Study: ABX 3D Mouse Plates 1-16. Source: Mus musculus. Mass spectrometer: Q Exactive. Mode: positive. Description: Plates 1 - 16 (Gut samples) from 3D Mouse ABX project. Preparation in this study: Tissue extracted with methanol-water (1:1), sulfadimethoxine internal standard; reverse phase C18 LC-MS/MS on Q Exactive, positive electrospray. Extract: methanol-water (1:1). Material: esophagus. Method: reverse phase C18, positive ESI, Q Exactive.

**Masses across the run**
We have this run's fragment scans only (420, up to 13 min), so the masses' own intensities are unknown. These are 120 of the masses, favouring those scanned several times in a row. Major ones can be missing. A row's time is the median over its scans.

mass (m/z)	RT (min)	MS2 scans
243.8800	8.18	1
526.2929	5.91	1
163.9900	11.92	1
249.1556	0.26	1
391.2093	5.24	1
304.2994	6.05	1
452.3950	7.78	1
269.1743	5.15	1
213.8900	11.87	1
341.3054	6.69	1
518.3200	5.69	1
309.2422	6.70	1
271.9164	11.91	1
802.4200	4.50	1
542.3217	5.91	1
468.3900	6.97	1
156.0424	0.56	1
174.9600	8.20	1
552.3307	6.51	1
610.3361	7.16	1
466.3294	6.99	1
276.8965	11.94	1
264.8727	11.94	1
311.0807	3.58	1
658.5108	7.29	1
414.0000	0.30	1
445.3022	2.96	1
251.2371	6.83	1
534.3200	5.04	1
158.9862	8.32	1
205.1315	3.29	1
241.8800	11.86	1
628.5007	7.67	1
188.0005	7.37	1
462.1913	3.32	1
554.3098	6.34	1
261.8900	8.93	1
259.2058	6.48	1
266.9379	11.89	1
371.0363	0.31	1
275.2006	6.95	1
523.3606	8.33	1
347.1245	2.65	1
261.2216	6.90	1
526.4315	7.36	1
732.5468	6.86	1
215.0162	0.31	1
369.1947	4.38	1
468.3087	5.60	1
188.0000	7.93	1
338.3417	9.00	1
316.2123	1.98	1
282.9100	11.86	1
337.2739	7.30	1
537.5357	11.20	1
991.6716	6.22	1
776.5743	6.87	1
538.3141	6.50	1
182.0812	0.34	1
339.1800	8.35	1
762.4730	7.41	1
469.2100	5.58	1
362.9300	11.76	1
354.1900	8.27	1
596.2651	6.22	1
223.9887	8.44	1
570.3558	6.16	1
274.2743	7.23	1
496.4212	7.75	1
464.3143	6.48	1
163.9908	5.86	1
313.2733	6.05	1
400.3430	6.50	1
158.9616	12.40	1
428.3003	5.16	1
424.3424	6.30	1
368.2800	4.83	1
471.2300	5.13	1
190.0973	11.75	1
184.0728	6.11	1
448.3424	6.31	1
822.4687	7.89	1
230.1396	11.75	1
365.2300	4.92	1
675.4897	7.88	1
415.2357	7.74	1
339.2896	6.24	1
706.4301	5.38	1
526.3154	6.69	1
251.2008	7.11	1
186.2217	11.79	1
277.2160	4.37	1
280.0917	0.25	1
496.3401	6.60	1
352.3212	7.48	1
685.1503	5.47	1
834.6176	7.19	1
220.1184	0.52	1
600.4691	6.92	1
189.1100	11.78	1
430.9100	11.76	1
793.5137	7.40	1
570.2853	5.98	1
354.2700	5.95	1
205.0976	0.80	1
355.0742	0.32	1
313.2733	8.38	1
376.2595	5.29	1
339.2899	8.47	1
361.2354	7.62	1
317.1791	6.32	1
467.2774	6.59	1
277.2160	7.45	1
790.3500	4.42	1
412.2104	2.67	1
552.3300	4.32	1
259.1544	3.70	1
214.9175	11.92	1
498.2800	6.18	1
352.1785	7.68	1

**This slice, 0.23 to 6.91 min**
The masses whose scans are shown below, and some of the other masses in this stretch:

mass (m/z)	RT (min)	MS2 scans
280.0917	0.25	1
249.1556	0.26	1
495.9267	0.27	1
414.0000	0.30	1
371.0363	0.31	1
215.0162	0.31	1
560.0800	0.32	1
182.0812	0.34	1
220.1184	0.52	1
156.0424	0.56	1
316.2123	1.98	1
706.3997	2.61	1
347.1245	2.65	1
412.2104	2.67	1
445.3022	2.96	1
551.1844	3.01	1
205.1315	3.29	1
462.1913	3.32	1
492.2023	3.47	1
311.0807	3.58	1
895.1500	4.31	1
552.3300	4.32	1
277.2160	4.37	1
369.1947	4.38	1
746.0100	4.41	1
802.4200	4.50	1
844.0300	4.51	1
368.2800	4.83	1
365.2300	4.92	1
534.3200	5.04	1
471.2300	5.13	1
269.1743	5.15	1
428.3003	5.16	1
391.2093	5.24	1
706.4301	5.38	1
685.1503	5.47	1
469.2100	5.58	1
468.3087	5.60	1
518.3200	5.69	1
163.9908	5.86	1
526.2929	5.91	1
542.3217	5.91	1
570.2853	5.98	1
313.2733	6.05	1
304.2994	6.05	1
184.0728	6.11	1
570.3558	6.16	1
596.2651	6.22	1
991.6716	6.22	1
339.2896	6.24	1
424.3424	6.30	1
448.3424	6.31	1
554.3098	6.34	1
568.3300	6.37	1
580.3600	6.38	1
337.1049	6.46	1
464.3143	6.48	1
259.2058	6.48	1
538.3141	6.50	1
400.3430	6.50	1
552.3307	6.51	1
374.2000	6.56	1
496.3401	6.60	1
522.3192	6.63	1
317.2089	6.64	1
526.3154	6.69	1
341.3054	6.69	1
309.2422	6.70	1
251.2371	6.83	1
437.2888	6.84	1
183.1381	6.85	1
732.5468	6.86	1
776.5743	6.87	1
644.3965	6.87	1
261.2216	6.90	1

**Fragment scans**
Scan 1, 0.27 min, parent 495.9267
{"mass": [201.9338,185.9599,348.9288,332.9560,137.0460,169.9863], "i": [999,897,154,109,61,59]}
Likely inorganic or metal-containing ion.

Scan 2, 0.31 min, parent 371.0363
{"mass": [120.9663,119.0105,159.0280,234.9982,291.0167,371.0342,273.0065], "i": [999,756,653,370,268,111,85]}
Likely Inosine-5'-monophosphate, O=c1nc[nH]c2c1ncn2C1OC(COP(=O)(O)O)C(O)C1O (C10H13N4O8P, [M+Na]+).
Structure candidates for C10H13N4O8P [M+Na]+, most likely first: Inosine-5'-monophosphate, O=c1nc[nH]c2c1ncn2C1OC(COP(=O)(O)O)C(O)C1O: 0.73; none of these: 0.27
Annotated peaks: 119.0105 = C5H4NaO2+; 371.0342 = C10H13N4NaO8P+ (precursor)

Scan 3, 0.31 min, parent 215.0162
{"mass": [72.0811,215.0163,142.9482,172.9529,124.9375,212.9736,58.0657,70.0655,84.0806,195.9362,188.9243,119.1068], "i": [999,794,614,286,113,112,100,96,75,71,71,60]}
Best ion formula, uncertain: C6H8NaO7+. This scan alone may not settle the call. Some main peaks are unassigned, so the spectrum may be mixed.

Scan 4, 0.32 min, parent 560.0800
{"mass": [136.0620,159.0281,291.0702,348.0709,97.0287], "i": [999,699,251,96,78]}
Ion C15H24N5O14P2+, likely [M+H]+ of C15H23N5O14P2; structure open. This scan alone may not settle the call.
Structure candidates for C15H23N5O14P2 [M+H]+, most likely first: Adenosine 5'-diphosphoribose, Nc1ncnc2c1ncn2C1OC(COP(=O)(O)OP(=O)(O)OCC2OC(O)C(O)C2O)C(O)C1O: 0.10; none of these: 0.90
Annotated peaks: 97.0287 = C5H5O2+; 136.0620 = C5H6N5+

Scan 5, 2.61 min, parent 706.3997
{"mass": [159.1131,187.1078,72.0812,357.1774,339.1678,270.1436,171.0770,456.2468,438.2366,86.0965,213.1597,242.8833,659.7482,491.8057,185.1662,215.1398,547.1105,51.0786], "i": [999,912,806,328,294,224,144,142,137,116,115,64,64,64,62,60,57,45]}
Best ion formula, uncertain: C30H56N7O12+. This scan alone may not settle the call.
Structure candidates for C30H55N7O12 [M+H]+, most likely first: CC(C)CC(NC(=O)C(NC(=O)C(CO)NC(=O)C(NC(=O)C(NC(=O)C(N)CO)C(C)C)C(C)O)C(C)C)C(=O)NC(C(=O)O)C(C)O (in silico): 0.11; none of these: 0.89
Annotated peaks: 72.0812 = C4H10N+; 86.0965 = C5H12N+; 159.1131 = C7H15N2O2+; 171.0770 = C7H11N2O3+; 187.1078 = C8H15N2O3+; 213.1597 = C11H21N2O2+; 215.1398 = C10H19N2O3+; 339.1678 = C15H23N4O5+; 456.2468 = C20H34N5O7+

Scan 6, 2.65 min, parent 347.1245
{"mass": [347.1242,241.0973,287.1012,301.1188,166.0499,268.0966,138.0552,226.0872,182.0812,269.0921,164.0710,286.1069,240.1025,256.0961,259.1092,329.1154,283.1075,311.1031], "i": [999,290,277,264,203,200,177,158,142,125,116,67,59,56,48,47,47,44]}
Ion C17H19N2O6+, likely [M+H]+ of C17H18N2O6; structure open.
Annotated peaks: 138.0552 = C7H8NO2+; 164.0710 = C9H10NO2+; 166.0499 = C8H8NO3+; 182.0812 = C9H12NO3+; 226.0872 = C14H12NO2+; 240.1025 = C15H14NO2+; 241.0973 = C14H13N2O2+; 256.0961 = C15H14NO3+; 259.1092 = C14H15N2O3+; 268.0966 = C16H14NO3+; 269.0921 = C15H13N2O3+; 283.1075 = C16H15N2O3+; 286.1069 = C16H16NO4+; 301.1188 = C16H17N2O4+; 311.1031 = C17H15N2O4+; 347.1242 = C17H19N2O6+ (precursor)

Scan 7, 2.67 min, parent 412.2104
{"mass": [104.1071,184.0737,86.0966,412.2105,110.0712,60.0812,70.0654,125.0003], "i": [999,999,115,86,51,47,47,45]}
Tentatively the lipid LPC 9:1;O (C17H34NO8P, [M+H]+).
Annotated peaks: 60.0812 = C3H10N+; 70.0654 = C4H8N+; 86.0966 = C5H12N+; 104.1071 = C5H14NO+; 125.0003 = C2H6O4P+; 184.0737 = C5H15NO4P+; 412.2105 = C17H35NO8P+ (precursor)

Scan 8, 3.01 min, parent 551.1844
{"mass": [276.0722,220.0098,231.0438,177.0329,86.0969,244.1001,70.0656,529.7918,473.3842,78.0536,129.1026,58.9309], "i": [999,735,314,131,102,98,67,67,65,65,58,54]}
Fragments with one fitting formula: 129.1026 C6H13N2O+, 86.0969 C5H12N+, 70.0656 C4H8N+. No confident formula. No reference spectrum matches.

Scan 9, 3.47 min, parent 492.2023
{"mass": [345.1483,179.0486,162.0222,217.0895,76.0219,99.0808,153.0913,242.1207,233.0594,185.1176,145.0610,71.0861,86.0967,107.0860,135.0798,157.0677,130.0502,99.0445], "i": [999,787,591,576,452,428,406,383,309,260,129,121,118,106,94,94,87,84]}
Ion C20H34N3O9S+, likely [M+H]+ of C20H33N3O9S; structure open. Likely class: Carboxylic acids and derivatives.
Structure candidates for C20H33N3O9S [M+H]+, most likely first: CCCCCC(=O)CC(SCC(NC(=O)CCC(N)C(=O)O)C(=O)NCC(=O)O)C(=O)OC (in silico): 0.15; none of these: 0.85
Annotated peaks: 71.0861 = C5H11+; 76.0219 = C2H6NS+; 86.0967 = C5H12N+; 99.0445 = C5H7O2+; 99.0808 = C6H11O+; 107.0860 = C8H11+; 130.0502 = C5H8NO3+; 135.0798 = C9H11O+; 145.0610 = C5H9N2O3+; 153.0913 = C9H13O2+; 157.0677 = C8H13OS+; 162.0222 = C5H8NO3S+; 185.1176 = C10H17O3+; 217.0895 = C10H17O3S+; 242.1207 = C12H20NO2S+; 345.1483 = C15H25N2O5S+

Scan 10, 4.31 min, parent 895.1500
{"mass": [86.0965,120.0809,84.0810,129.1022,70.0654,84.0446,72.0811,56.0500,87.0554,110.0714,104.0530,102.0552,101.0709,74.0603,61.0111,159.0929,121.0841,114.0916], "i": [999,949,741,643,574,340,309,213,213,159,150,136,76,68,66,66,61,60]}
Fragments with one fitting formula: 129.1022 C6H13N2O+, 120.0809 C8H10N+, 114.0916 C6H12NO+, 110.0714 C5H8N3+, 102.0552 C4H8NO2+, 101.0709 C4H9N2O+, 87.0554 C3H7N2O+, 86.0965 C5H12N+, 84.0810 C5H10N+, 84.0446 C4H6NO+, 74.0603 C3H8NO+, 72.0811 C4H10N+, 70.0654 C4H8N+, 56.0500 C3H6N+. Commonly read as 120.0809 (phenylalanine immonium), 110.0714 (histidine immonium), 86.0965 (leucine or isoleucine immonium), though other structures fit. No confident formula. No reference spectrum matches.

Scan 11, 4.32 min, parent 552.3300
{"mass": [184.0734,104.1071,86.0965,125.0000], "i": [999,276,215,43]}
Tentatively the lipid LPC 18:2;O2 (C26H50NO9P, [M+H]+).
Annotated peaks: 86.0965 = C5H12N+; 104.1071 = C5H14NO+; 125.0000 = C2H6O4P+; 184.0734 = C5H15NO4P+

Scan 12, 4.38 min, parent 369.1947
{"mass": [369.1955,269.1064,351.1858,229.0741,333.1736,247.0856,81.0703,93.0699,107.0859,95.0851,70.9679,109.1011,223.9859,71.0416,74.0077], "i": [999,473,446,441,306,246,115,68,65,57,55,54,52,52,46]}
Best ion formula, uncertain: C17H29N4O3S+. This scan alone may not settle the call.
Annotated peaks: 81.0703 = C6H9+; 93.0699 = C7H9+; 95.0851 = C7H11+; 107.0859 = C8H11+; 109.1011 = C8H13+; 247.0856 = C8H15N4O3S+; 269.1064 = C11H17N4O2S+; 333.1736 = C17H25N4OS+; 351.1858 = C17H27N4O2S+; 369.1955 = C17H29N4O3S+ (precursor)

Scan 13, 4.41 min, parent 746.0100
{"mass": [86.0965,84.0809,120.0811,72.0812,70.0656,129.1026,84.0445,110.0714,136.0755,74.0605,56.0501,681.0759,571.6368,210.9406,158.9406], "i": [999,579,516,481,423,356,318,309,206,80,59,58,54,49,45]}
Fragments with one fitting formula: 129.1026 C6H13N2O+, 120.0811 C8H10N+, 110.0714 C5H8N3+, 86.0965 C5H12N+, 84.0809 C5H10N+, 84.0445 C4H6NO+, 74.0605 C3H8NO+, 72.0812 C4H10N+, 70.0656 C4H8N+, 56.0501 C3H6N+. Commonly read as 120.0811 (phenylalanine immonium), 110.0714 (histidine immonium), 86.0965 (leucine or isoleucine immonium), though other structures fit. No confident formula. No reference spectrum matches.

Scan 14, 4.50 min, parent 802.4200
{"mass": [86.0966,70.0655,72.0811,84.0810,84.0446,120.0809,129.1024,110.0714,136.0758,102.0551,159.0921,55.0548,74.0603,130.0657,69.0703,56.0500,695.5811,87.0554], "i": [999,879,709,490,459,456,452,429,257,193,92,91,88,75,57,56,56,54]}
Fragments with one fitting formula: 159.0921 C10H11N2+, 136.0758 C8H10NO+, 130.0657 C9H8N+, 129.1024 C6H13N2O+, 120.0809 C8H10N+, 110.0714 C5H8N3+, 102.0551 C4H8NO2+, 87.0554 C3H7N2O+, 86.0966 C5H12N+, 84.0810 C5H10N+, 84.0446 C4H6NO+, 74.0603 C3H8NO+, 72.0811 C4H10N+, 70.0655 C4H8N+, 69.0703 C5H9+, 56.0500 C3H6N+, 55.0548 C4H7+. Commonly read as 136.0758 (tyrosine immonium), 120.0809 (phenylalanine immonium), 110.0714 (histidine immonium), though other structures fit. No confident formula. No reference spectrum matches.

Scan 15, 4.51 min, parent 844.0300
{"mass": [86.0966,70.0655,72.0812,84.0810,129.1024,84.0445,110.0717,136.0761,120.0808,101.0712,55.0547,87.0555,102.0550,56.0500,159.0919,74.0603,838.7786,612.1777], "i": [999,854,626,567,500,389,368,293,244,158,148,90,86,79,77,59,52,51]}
Fragments with one fitting formula: 159.0919 C10H11N2+, 136.0761 C8H10NO+, 129.1024 C6H13N2O+, 120.0808 C8H10N+, 102.0550 C4H8NO2+, 101.0712 C4H9N2O+, 87.0555 C3H7N2O+, 86.0966 C5H12N+, 84.0810 C5H10N+, 84.0445 C4H6NO+, 74.0603 C3H8NO+, 72.0812 C4H10N+, 70.0655 C4H8N+, 56.0500 C3H6N+, 55.0547 C4H7+. Commonly read as 136.0761 (tyrosine immonium), 120.0808 (phenylalanine immonium), 86.0966 (leucine or isoleucine immonium), though other structures fit. No confident formula. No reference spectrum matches.

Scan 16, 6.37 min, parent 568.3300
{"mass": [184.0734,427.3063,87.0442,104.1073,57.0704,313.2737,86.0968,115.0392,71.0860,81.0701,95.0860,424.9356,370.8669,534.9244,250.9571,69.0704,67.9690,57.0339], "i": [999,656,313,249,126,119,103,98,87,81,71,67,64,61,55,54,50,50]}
Candidate ion formulas, none certain: C30H50NO7S+, score 0.74. Under C30H50NO7S+: fragments: 427.3063 C24H43O6+, 313.2737 C19H37O3+, 115.0392 C5H7O3+, 104.1073 C5H14NO+, 95.0860 C7H11+, 87.0442 C4H7O2+, 86.0968 C5H12N+, 81.0701 C6H9+, 71.0860 C5H11+, 69.0704 C5H9+, 57.0704 C4H9+, 57.0339 C3H5O+. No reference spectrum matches.

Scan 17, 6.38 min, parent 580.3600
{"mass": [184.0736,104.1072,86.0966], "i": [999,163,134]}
Ion C28H55NO9P+, likely [M+H]+ of C28H54NO9P; structure open.
Annotated peaks: 86.0966 = C5H12N+; 104.1072 = C5H14NO+; 184.0736 = C5H15NO4P+

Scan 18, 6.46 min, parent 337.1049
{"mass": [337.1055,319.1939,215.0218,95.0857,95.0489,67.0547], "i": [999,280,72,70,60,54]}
Best ion formula, uncertain: C18H18NaO5+. This scan alone may not settle the call.

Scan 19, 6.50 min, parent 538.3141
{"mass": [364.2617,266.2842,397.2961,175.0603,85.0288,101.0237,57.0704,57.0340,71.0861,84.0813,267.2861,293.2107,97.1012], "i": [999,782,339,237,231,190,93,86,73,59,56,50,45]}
Tentatively the lipid PE O-20:2;O2 (C25H48NO9P, [M+H]+).
Annotated peaks: 57.0340 = C3H5O+; 57.0704 = C4H9+; 71.0861 = C5H11+; 84.0813 = C5H10N+; 85.0288 = C4H5O2+; 97.1012 = C7H13+; 101.0237 = C4H5O3+; 175.0603 = C7H11O5+; 266.2842 = C18H36N+; 293.2107 = C18H29O3+; 364.2617 = C18H39NO4P+; 397.2961 = C23H41O5+

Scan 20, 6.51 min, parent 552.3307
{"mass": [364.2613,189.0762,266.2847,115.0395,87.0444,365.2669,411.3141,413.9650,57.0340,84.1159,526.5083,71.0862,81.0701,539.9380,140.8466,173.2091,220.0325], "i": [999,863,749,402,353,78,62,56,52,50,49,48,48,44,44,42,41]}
Best ion formula, uncertain: C26H51NO9P+.
Annotated peaks: 57.0340 = C3H5O+; 71.0862 = C5H11+; 81.0701 = C6H9+; 87.0444 = C4H7O2+; 115.0395 = C5H7O3+; 189.0762 = C8H13O5+; 266.2847 = C18H36N+; 364.2613 = C18H39NO4P+

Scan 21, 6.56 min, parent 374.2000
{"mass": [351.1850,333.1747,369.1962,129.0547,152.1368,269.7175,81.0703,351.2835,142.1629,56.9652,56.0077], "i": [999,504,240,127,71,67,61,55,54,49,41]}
Fragments with one fitting formula: 129.0547 C6H9O3+, 81.0703 C6H9+. No confident formula. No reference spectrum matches.

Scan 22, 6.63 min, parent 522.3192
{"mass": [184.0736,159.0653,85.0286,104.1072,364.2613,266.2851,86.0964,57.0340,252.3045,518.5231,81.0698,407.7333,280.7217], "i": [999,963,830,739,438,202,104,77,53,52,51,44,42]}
Tentatively the lipid PE O-20:2;O (C25H48NO8P, [M+H]+).
Annotated peaks: 57.0340 = C3H5O+; 81.0698 = C6H9+; 85.0286 = C4H5O2+; 86.0964 = C5H12N+; 104.1072 = C5H14NO+; 159.0653 = C7H11O4+; 184.0736 = C5H15NO4P+; 266.2851 = C18H36N+; 364.2613 = C18H39NO4P+

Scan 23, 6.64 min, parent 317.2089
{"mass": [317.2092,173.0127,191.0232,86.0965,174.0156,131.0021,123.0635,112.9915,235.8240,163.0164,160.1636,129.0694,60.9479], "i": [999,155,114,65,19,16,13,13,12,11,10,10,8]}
Fragments with one fitting formula: 129.0694 C10H9+, 86.0965 C5H12N+. Commonly read as 86.0965 (leucine or isoleucine immonium), though other structures fit. No confident formula. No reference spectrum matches.

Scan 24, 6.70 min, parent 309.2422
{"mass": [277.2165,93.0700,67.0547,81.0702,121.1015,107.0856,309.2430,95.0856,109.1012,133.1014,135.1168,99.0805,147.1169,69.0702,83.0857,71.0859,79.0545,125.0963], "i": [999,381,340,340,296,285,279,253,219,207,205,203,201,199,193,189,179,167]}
Tentatively the lipid FA 18:3;O methyl ester (C19H32O3, [M+H]+).
Annotated peaks: 67.0547 = C5H7+; 69.0702 = C5H9+; 71.0859 = C5H11+; 79.0545 = C6H7+; 81.0702 = C6H9+; 83.0857 = C6H11+; 93.0700 = C7H9+; 95.0856 = C7H11+; 99.0805 = C6H11O+; 107.0856 = C8H11+; 109.1012 = C8H13+; 121.1015 = C9H13+; 125.0963 = C8H13O+; 133.1014 = C10H13+; 135.1168 = C10H15+; 147.1169 = C11H15+; 277.2165 = C18H29O2+; 309.2430 = C19H33O3+ (precursor)

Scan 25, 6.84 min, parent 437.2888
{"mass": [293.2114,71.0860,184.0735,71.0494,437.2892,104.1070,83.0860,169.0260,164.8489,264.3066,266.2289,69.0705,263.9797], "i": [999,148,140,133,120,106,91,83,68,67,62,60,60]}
Fragments with one fitting formula: 104.1070 C5H14NO+, 83.0860 C6H11+, 71.0860 C5H11+, 71.0494 C4H7O+, 69.0705 C5H9+. No confident formula. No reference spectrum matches.

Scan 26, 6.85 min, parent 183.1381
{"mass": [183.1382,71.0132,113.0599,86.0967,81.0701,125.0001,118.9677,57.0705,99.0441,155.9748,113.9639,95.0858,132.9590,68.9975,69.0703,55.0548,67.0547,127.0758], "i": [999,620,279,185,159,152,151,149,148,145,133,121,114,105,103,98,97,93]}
Mass differences fit C4H8 to 127.0758. Fragments with one fitting formula: 127.0758 C7H11O2+, 113.0599 C6H9O2+, 99.0441 C5H7O2+, 95.0858 C7H11+, 81.0701 C6H9+, 71.0132 C3H3O2+, 69.0703 C5H9+, 67.0547 C5H7+, 57.0705 C4H9+, 55.0548 C4H7+. No confident formula. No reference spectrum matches.

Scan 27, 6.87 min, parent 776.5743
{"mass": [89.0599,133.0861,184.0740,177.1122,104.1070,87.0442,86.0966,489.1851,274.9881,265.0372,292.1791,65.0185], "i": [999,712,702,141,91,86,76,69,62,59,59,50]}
Fragments with one fitting formula: 133.0861 C6H13O3+, 104.1070 C5H14NO+, 89.0599 C4H9O2+, 87.0442 C4H7O2+, 86.0966 C5H12N+. Commonly read as 133.0861 (polyethylene glycol unit), 89.0599 (polyethylene glycol unit), though other structures fit. No confident formula. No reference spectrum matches.

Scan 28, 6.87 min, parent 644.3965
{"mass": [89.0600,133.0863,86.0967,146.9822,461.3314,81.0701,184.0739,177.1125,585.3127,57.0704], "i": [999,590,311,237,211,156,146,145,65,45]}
Fragments with one fitting formula: 133.0863 C6H13O3+, 89.0600 C4H9O2+, 86.0967 C5H12N+, 81.0701 C6H9+. Commonly read as 133.0863 (polyethylene glycol unit), 89.0600 (polyethylene glycol unit), though other structures fit. No confident formula. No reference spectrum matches.

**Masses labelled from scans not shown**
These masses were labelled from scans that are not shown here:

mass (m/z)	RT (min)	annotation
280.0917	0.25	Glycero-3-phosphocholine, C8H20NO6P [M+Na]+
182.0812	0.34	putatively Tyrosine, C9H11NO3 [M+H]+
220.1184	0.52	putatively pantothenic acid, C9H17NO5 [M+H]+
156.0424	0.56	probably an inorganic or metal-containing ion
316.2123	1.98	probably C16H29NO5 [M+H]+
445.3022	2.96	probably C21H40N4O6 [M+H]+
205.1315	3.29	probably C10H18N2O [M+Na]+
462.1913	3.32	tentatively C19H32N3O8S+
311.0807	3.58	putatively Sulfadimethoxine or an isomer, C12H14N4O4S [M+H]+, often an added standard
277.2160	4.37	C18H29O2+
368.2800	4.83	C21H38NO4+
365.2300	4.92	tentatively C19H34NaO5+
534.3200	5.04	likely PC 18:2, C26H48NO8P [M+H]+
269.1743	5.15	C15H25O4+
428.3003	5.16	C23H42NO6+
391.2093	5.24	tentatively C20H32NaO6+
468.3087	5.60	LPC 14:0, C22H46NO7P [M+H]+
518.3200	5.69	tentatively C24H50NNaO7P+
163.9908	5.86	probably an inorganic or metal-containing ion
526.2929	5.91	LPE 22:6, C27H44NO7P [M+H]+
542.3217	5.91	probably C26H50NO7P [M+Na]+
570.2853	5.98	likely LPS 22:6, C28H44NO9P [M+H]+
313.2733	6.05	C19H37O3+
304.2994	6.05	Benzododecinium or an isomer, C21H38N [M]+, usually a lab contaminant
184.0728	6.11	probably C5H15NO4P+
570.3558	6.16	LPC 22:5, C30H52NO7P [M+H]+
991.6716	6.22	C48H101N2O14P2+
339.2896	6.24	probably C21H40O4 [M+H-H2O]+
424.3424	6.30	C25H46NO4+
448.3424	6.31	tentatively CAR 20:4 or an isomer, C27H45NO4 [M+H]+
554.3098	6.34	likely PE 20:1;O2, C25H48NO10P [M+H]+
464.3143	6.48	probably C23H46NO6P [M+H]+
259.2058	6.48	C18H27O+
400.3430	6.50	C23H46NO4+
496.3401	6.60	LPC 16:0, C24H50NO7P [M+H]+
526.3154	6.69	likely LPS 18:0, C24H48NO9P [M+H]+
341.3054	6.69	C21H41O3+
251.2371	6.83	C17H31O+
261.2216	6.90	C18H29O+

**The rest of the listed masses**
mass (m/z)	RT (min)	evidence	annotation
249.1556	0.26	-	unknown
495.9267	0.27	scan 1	probably an inorganic or metal-containing ion
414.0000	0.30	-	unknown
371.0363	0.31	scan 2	likely Inosine-5'-monophosphate, C10H13N4O8P [M+Na]+
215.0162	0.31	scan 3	tentatively C6H8NaO7+ (the spectrum may be mixed)
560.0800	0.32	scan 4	probably C15H23N5O14P2 [M+H]+
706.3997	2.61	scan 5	tentatively C30H56N7O12+
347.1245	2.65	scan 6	probably C17H18N2O6 [M+H]+
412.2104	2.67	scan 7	tentatively LPC 9:1;O, C17H34NO8P [M+H]+
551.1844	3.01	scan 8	unknown
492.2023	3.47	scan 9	probably C20H33N3O9S [M+H]+
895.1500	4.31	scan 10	unknown
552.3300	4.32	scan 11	tentatively LPC 18:2;O2, C26H50NO9P [M+H]+
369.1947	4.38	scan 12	tentatively C17H29N4O3S+
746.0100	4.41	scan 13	unknown
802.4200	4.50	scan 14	unknown
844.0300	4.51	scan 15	unknown
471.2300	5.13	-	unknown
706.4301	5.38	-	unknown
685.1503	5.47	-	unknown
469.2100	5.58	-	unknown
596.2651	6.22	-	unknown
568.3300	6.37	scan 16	unknown
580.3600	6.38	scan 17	probably C28H54NO9P [M+H]+
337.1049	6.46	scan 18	tentatively C18H18NaO5+
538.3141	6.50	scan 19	tentatively PE O-20:2;O2, C25H48NO9P [M+H]+
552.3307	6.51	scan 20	tentatively C26H51NO9P+
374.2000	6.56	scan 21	unknown
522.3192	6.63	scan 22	tentatively PE O-20:2;O, C25H48NO8P [M+H]+
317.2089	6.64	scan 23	unknown
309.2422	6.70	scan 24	tentatively FA 18:3;O methyl ester, C19H32O3 [M+H]+
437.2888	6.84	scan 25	unknown
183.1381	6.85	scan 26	unknown
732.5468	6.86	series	probably a PEG-type polymer or detergent, in a series 44.026 Da apart in neutral mass
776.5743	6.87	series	probably a PEG-type polymer or detergent, in a series 44.026 Da apart in neutral mass
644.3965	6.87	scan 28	unknown